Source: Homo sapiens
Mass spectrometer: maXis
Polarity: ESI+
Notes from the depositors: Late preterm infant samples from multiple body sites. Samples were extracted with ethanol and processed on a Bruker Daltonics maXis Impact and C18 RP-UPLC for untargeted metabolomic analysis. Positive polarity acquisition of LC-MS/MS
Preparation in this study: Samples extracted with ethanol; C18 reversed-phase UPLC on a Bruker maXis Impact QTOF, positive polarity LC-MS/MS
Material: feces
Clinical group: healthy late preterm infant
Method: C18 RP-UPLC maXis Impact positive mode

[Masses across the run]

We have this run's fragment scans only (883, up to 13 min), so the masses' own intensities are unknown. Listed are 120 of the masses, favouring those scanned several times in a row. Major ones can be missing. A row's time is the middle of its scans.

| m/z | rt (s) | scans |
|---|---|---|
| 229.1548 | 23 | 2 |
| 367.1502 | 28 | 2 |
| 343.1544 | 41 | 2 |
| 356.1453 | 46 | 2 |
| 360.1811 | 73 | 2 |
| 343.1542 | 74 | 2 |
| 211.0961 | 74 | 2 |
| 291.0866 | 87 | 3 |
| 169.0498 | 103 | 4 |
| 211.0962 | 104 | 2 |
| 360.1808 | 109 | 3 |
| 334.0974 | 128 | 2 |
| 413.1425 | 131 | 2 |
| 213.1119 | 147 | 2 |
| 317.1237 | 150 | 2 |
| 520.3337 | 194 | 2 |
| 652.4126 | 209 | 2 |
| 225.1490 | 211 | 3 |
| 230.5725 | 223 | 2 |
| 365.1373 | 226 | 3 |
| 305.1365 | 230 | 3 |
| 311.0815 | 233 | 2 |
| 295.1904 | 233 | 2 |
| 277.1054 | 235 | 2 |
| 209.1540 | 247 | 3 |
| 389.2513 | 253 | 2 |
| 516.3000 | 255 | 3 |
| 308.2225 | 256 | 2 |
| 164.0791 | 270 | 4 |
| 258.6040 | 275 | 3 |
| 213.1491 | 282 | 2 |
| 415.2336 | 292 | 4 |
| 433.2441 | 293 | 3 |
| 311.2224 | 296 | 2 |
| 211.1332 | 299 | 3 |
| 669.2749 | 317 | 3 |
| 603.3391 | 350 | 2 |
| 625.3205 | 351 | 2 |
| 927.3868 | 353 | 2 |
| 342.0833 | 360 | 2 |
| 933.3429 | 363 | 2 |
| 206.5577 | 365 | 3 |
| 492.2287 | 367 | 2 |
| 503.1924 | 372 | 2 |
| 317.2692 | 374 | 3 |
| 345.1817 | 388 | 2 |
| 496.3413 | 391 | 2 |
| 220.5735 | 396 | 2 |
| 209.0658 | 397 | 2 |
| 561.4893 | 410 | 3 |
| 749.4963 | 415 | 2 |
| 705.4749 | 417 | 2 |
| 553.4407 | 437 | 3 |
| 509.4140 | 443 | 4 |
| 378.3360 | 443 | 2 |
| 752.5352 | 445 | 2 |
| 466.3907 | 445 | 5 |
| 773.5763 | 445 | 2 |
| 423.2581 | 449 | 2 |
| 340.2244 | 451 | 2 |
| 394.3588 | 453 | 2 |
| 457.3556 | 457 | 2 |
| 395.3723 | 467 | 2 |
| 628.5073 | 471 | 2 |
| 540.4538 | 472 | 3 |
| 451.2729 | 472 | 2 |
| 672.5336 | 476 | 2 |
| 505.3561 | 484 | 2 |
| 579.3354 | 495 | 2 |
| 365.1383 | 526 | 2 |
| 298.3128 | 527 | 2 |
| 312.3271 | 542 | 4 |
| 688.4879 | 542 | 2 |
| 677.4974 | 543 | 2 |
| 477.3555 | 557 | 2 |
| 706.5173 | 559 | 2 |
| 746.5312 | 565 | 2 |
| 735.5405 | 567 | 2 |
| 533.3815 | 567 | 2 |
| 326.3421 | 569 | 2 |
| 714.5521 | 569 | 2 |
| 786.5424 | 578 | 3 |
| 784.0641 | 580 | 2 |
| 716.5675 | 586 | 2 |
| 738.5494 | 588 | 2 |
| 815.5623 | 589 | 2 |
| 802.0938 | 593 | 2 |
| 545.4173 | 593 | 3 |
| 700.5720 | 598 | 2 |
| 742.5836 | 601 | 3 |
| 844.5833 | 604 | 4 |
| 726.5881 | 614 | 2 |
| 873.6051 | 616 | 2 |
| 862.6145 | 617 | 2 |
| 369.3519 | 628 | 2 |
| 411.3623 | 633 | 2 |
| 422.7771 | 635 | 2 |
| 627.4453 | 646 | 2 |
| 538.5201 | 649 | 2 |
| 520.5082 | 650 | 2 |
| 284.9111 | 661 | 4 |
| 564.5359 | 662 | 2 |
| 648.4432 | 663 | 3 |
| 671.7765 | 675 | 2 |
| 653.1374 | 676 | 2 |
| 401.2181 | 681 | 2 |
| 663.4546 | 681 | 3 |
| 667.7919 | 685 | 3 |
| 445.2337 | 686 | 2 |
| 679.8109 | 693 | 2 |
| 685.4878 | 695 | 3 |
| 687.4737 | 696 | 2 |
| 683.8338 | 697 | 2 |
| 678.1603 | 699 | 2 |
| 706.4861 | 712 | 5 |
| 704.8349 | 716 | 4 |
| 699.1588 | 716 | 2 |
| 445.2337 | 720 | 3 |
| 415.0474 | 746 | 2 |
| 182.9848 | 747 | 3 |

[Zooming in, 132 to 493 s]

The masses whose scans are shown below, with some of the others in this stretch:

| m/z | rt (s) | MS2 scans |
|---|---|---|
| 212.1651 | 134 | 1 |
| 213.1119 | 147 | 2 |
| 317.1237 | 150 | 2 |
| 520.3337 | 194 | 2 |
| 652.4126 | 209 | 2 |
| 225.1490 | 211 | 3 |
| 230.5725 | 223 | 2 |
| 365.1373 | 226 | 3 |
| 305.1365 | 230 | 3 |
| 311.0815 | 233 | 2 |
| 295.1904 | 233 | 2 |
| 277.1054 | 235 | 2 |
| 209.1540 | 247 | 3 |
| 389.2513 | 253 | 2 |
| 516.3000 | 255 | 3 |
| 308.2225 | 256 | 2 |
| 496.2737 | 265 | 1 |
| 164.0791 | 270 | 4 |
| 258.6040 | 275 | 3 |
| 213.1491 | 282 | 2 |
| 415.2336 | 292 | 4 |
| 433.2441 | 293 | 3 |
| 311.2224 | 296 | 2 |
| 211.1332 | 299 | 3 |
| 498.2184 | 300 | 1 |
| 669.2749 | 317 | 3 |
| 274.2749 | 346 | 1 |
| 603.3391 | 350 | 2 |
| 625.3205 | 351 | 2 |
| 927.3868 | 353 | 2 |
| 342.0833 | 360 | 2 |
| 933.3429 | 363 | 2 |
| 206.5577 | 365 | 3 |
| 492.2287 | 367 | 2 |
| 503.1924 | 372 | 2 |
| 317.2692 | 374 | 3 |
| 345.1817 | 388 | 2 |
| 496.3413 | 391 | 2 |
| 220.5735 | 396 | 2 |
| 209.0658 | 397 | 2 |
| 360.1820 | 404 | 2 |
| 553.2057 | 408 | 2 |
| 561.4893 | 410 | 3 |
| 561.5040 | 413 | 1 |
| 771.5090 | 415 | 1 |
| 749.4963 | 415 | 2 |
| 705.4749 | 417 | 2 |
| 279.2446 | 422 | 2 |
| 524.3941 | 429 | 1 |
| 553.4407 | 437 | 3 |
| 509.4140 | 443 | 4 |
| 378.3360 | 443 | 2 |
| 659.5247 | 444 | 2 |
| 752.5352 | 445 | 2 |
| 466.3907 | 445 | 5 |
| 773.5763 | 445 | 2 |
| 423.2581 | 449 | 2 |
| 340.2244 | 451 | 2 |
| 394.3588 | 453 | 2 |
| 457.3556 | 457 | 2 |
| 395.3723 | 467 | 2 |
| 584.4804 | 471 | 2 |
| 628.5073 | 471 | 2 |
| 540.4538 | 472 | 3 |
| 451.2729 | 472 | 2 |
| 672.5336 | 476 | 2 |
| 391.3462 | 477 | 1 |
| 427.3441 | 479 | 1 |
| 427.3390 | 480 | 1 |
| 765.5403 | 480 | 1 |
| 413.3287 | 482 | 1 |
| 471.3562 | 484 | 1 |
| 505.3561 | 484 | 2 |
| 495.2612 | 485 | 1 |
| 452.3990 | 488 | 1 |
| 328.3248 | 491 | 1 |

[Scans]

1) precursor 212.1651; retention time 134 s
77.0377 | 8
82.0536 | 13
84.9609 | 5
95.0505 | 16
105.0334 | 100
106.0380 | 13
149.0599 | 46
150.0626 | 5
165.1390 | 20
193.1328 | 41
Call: Best ion formula, uncertain: C12H22NO2+. This spectrum alone may not be enough to confirm it. Much of the strong signal is not assigned to this ion.

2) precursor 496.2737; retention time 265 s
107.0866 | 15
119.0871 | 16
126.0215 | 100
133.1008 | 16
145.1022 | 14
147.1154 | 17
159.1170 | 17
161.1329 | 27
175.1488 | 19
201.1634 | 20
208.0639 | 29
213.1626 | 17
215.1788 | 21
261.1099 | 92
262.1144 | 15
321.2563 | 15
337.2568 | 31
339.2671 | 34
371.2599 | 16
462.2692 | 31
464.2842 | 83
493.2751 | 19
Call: Best ion formula, uncertain: C26H42NO6S+. (p = 0.88). Likely class: Steroids and steroid derivatives.
Peaks:
371.2599 C24H35O3+
339.2671 C24H35O+
337.2568 C21H37OS+
215.1788 C16H23+
208.0639 C7H14NO4S+
201.1634 C15H21+
175.1488 C13H19+
161.1329 C12H17+
159.1170 C12H15+
145.1022 C11H13+
133.1008 C10H13+
126.0215 C2H8NO3S+
107.0866 C8H11+

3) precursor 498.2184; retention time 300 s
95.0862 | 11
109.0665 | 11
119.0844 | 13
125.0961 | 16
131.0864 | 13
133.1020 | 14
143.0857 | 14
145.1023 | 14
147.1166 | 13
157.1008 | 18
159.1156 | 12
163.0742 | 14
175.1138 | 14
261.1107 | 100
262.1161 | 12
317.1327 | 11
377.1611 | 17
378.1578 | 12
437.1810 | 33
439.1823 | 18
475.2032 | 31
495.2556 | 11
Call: Fragments with one fitting formula: 157.1008 C12H13+, 147.1166 C11H15+, 143.0857 C11H11+, 133.1020 C10H13+, 131.0864 C10H11+, 95.0862 C7H11+.

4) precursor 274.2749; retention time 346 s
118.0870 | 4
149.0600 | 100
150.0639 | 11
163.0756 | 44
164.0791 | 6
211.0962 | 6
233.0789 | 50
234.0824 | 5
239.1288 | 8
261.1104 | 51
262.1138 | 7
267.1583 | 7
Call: Best ion formula, uncertain: C16H36NO2+. Much of the strong signal is not assigned to this ion.

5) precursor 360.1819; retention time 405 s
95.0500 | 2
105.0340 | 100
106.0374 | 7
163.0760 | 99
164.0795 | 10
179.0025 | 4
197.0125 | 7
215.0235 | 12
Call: Tentatively Di(propylene glycol) dibenzoate, CC(COCC(C)OC(=O)c1ccccc1)OC(=O)c1ccccc1 (C20H22O5, [M+NH4]+). (p = 0.62). Likely class: Benzene and substituted derivatives.
Possible structures for C20H22O5 [M+NH4]+ (probability):
Di(propylene glycol) dibenzoate, CC(COCC(C)OC(=O)c1ccccc1)OC(=O)c1ccccc1, p=0.62
2-(2-benzoyloxypropoxy)propyl benzoate, CC(COC(=O)c1ccccc1)OCC(C)OC(=O)c1ccccc1, p=0.14
2-(1-benzoyloxypropan-2-yloxy)propyl benzoate, CC(COC(=O)c1ccccc1)OC(C)COC(=O)c1ccccc1, p=0.06
3-(3-benzoyloxypropoxy)propyl benzoate, O=C(OCCCOCCCOC(=O)c1ccccc1)c1ccccc1, p=0.04
none of these, p=0.14
Peaks:
163.0760 C10H11O2+
105.0340 C7H5O+

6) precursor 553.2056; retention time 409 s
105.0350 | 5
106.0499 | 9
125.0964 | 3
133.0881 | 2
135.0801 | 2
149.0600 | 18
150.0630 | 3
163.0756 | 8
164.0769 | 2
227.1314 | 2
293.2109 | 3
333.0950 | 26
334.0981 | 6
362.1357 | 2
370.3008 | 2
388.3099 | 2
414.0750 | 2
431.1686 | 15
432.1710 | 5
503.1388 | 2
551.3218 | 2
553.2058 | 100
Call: C28H34NaO10+; most likely C28H34O10 as [M+Na]+. No structure assigned. (p = 0.72).
Possible structures for C28H34O10 [M+Na]+ (probability):
bis[2-(2-benzoyloxyethoxy)ethyl] hexanedioate, O=C(CCCCC(=O)OCCOCCOC(=O)c1ccccc1)OCCOCCOC(=O)c1ccccc1, p=0.07
O=C(CCC(=O)OCCOCCOC(=O)c1ccccc1)OCCCOCCCOC(=O)c1ccccc1 (in silico), p=0.04
none of these, p=0.89
Peaks:
553.2058 precursor
333.0950 C15H18NaO7+
293.2109 C18H29O3+
163.0756 C10H11O2+
149.0600 C9H9O2+
135.0801 C9H11O+
125.0964 C8H13O+

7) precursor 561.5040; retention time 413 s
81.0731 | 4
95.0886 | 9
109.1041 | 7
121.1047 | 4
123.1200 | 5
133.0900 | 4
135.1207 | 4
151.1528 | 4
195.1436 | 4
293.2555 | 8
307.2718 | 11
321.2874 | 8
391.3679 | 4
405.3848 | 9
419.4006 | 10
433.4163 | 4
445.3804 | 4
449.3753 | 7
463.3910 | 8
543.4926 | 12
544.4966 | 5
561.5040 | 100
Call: Mass differences fit H2O to 543.4926.

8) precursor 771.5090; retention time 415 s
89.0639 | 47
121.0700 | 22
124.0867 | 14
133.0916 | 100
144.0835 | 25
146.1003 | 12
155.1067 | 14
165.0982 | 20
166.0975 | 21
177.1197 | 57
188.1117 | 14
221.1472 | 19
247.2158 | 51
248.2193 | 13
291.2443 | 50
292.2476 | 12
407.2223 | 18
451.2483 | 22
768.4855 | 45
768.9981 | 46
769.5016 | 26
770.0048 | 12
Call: Fragments with one fitting formula: 166.0975 C8H12N3O+, 124.0867 C6H10N3+.

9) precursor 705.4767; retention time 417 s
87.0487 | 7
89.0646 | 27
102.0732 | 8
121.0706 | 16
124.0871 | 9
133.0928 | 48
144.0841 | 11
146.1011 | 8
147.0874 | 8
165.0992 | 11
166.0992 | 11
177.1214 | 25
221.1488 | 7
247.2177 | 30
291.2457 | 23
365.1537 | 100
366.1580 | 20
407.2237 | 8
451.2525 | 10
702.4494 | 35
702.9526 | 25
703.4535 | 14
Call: Fragments with one fitting formula: 124.0871 C6H10N3+.

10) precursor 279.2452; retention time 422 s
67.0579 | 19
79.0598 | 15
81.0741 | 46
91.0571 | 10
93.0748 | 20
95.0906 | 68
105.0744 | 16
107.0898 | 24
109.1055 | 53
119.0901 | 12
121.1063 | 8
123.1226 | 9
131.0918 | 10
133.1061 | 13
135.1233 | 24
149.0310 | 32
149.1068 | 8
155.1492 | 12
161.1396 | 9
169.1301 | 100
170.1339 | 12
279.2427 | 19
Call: Unknown.

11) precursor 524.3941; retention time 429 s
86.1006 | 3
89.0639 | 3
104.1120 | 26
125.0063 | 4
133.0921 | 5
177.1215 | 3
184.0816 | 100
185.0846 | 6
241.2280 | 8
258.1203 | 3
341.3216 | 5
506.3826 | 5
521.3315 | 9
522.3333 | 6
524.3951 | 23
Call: Candidate ion formulas, none certain: C30H54NO6+, score 0.73. If right, neutral C30H53NO6, [M+H]+. If C30H54NO6+: assigned ions: 506.3826 C30H52NO5+, 341.3216 C25H41+, 184.0816 C5H14NO6+.

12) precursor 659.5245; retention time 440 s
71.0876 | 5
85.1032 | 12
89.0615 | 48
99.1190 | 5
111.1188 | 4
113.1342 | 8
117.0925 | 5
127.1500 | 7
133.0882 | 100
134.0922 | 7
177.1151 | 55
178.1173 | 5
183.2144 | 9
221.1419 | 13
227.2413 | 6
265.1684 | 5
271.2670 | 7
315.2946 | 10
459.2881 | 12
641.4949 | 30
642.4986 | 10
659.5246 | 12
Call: Best ion formula, uncertain: C39H72NaO6+. This spectrum alone may not be enough to confirm it. Much of the strong signal is not assigned to this ion.

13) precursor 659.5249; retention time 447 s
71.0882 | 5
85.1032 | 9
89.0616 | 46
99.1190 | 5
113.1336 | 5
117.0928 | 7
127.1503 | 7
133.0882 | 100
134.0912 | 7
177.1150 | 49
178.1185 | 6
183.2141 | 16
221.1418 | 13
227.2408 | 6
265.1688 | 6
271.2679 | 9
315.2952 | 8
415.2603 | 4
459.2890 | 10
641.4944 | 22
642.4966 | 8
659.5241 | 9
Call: Best ion formula, uncertain: C39H72NaO6+. This spectrum alone may not be enough to confirm it. Much of the strong signal is not assigned to this ion.

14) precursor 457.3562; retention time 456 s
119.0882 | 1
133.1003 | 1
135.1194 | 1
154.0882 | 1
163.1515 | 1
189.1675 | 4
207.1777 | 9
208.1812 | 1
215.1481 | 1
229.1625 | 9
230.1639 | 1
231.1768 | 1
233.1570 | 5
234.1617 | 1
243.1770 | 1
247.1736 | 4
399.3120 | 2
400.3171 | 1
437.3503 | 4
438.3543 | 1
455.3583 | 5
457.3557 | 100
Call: Mass differences fit HF to 437.3503.

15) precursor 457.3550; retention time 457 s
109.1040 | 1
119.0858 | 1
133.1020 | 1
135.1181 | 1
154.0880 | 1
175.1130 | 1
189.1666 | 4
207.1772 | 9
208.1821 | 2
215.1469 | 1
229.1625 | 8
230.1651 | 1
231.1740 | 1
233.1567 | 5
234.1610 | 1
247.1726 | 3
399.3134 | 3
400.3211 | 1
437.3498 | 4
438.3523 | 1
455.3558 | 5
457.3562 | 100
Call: Mass differences fit HF to 437.3498. Fragments with one fitting formula: 133.1020 C10H13+, 119.0858 C9H11+.

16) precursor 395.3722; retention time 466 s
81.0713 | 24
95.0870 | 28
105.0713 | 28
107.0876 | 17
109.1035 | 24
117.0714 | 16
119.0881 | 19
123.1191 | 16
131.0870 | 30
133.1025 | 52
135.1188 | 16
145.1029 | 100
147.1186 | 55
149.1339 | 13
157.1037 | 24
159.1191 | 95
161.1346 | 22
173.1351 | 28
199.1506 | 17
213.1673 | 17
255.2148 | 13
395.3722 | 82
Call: Unknown.

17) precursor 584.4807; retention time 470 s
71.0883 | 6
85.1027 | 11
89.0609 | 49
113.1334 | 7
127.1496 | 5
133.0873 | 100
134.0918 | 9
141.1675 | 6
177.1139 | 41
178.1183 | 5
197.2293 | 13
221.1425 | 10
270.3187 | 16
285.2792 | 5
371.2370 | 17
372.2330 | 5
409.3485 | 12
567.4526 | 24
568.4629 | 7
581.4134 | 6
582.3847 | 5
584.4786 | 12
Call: Mass differences fit NH3 to 567.4526. Fragments with one fitting formula: 113.1334 C8H17+.

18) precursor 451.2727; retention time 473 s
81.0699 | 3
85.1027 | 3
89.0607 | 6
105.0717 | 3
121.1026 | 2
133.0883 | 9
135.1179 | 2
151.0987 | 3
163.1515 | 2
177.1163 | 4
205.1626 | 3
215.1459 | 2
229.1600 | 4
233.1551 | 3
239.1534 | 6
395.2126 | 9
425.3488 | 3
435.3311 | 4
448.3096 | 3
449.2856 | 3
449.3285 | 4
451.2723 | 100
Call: Fragments with one fitting formula: 135.1179 C10H15+, 89.0607 C4H9O2+, 81.0699 C6H9+.

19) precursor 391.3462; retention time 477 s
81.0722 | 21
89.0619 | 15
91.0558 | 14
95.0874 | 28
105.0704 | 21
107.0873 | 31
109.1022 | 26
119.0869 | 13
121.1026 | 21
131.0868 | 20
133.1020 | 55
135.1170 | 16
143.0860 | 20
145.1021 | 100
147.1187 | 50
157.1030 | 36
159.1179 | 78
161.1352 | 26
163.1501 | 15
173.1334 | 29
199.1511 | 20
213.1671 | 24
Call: Fragments with one fitting formula: 173.1334 C13H17+, 159.1179 C12H15+, 145.1021 C11H13+, 143.0860 C11H11+, 135.1170 C10H15+, 133.1020 C10H13+, 109.1022 C8H13+, 105.0704 C8H9+.

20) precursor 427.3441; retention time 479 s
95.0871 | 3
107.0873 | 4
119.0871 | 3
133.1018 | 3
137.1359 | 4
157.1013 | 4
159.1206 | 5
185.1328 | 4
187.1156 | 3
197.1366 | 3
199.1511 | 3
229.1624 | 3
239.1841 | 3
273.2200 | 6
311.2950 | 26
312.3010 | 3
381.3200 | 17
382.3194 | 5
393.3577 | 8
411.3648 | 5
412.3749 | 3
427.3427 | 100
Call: Mass differences fit H2S to 393.3577. Fragments with one fitting formula: 157.1013 C12H13+, 133.1018 C10H13+.

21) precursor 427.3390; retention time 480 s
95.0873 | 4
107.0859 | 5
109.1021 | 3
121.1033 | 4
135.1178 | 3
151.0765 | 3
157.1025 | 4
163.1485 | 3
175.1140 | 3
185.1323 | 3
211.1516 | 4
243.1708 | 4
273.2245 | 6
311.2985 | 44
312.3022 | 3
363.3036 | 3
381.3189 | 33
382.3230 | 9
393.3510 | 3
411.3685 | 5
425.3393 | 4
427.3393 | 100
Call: Fragments with one fitting formula: 163.1485 C12H19+, 135.1178 C10H15+, 109.1021 C8H13+, 107.0859 C8H11+.

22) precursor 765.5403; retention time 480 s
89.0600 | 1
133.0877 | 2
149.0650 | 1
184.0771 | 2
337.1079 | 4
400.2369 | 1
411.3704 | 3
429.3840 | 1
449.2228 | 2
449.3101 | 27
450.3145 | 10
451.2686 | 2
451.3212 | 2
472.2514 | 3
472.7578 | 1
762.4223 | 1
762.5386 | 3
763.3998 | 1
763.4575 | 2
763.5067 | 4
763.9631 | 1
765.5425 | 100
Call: Best ion formula, uncertain: C42H79NaO8P+. This ion alone may not settle the call.

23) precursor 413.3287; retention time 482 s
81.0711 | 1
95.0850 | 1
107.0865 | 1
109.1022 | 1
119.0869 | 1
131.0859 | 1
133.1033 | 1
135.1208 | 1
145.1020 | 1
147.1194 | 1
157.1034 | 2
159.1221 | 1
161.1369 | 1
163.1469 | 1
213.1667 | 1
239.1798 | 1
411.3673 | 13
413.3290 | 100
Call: Fragments with one fitting formula: 145.1020 C11H13+, 131.0859 C10H11+, 109.1022 C8H13+, 107.0865 C8H11+, 95.0850 C7H11+.

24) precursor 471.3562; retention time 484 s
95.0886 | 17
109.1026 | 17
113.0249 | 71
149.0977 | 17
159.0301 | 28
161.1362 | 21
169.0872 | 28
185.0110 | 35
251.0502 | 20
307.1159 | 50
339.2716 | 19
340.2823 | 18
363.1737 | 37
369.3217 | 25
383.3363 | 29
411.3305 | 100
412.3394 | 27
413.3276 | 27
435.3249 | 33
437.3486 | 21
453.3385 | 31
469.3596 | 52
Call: Best ion formula, uncertain: C29H47N2O3+. This scan alone may not settle the call.

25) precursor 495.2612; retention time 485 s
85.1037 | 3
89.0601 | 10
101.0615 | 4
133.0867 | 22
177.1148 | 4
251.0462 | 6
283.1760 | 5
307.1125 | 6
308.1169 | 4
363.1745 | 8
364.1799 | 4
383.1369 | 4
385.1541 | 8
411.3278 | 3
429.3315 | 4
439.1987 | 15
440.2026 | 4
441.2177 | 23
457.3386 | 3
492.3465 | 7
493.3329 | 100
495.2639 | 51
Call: Mass differences fit C4H8 to 439.1987. Fragments with one fitting formula: 133.0867 C6H13O3+, 89.0601 C4H9O2+.

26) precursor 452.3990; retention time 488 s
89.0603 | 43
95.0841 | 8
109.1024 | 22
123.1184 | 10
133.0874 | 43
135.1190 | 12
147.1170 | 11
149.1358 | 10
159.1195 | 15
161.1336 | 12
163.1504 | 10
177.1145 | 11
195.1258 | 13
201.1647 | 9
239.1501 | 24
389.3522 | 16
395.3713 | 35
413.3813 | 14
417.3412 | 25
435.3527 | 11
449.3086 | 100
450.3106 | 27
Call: Fragments with one fitting formula: 161.1336 C12H17+, 147.1170 C11H15+, 89.0603 C4H9O2+.

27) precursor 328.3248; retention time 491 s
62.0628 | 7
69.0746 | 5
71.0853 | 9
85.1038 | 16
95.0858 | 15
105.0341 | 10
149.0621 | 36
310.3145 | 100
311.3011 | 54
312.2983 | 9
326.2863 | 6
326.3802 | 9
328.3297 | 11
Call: Mass differences fit H2O to 310.3145. Fragments with one fitting formula: 95.0858 C7H11+, 71.0853 C5H11+.

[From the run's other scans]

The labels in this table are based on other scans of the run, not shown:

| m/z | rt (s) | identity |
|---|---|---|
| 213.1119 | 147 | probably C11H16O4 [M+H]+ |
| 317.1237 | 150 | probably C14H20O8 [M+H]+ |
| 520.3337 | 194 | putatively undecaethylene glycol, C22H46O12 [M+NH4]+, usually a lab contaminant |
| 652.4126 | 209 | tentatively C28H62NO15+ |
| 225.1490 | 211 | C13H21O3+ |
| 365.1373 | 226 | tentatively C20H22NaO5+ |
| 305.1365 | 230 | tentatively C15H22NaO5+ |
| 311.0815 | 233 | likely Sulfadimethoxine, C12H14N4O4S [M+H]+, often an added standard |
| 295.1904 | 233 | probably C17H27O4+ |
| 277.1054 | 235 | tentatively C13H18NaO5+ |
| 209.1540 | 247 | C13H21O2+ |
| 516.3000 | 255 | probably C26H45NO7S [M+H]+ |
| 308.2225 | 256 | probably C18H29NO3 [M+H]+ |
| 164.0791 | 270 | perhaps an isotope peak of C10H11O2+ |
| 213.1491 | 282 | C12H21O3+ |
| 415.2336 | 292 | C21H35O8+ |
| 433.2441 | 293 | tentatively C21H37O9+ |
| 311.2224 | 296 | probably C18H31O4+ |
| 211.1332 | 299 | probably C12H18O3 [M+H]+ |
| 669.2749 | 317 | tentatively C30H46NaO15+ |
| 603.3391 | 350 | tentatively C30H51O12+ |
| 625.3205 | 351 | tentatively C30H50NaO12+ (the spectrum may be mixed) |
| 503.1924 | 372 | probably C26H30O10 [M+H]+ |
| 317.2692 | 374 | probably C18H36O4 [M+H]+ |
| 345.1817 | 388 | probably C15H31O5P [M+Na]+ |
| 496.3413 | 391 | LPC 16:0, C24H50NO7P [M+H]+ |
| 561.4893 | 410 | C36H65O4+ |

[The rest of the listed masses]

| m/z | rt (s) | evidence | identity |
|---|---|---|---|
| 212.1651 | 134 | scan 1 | tentatively C12H22NO2+ (the spectrum may be mixed) |
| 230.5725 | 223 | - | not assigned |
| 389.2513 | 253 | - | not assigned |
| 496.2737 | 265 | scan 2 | tentatively C26H42NO6S+ |
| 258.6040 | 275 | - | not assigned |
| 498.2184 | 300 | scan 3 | not assigned |
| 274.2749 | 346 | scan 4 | tentatively C16H36NO2+ (the spectrum may be mixed) |
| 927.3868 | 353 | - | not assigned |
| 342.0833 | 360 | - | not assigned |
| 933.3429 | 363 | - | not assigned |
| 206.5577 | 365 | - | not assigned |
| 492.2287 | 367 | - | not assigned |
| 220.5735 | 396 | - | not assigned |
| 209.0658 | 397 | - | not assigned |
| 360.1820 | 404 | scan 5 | tentatively Di(propylene glycol) dibenzoate, C20H22O5 [M+NH4]+, usually a lab contaminant |
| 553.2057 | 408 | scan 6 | probably C28H34O10 [M+Na]+ |
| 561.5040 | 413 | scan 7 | not assigned |
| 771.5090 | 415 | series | likely an ethoxylated polymer, one of a series 44.026 Da apart in neutral mass |
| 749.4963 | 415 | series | likely an ethoxylated polymer, one of a series 44.026 Da apart in neutral mass |
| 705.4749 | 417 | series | likely an ethoxylated polymer, one of a series 44.026 Da apart in neutral mass |
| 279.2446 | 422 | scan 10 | not assigned |
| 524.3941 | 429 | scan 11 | not assigned |
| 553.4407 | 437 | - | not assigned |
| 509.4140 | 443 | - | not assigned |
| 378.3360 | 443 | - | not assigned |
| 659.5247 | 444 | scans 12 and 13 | tentatively C39H72NaO6+ (the spectrum may be mixed) |
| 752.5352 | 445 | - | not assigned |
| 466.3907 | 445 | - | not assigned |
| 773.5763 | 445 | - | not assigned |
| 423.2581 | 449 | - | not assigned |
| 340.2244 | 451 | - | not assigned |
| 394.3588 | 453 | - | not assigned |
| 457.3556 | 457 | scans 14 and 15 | not assigned |
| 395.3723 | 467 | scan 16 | not assigned |
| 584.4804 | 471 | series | likely an ethoxylated polymer, one of a series 44.026 Da apart in neutral mass |
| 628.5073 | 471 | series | likely an ethoxylated polymer, one of a series 44.026 Da apart in neutral mass |
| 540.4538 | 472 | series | likely an ethoxylated polymer, one of a series 44.026 Da apart in neutral mass |
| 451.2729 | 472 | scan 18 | not assigned |
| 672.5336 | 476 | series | likely an ethoxylated polymer, one of a series 44.026 Da apart in neutral mass |
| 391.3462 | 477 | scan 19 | not assigned |
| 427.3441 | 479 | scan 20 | not assigned |
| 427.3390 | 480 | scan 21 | not assigned |
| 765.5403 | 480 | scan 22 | tentatively C42H79NaO8P+ |
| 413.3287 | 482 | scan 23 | not assigned |
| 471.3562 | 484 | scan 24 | tentatively C29H47N2O3+ |
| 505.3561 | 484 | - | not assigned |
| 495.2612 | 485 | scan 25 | not assigned |
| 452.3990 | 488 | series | likely an ethoxylated polymer, one of a series 44.026 Da apart in neutral mass |
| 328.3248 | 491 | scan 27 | not assigned |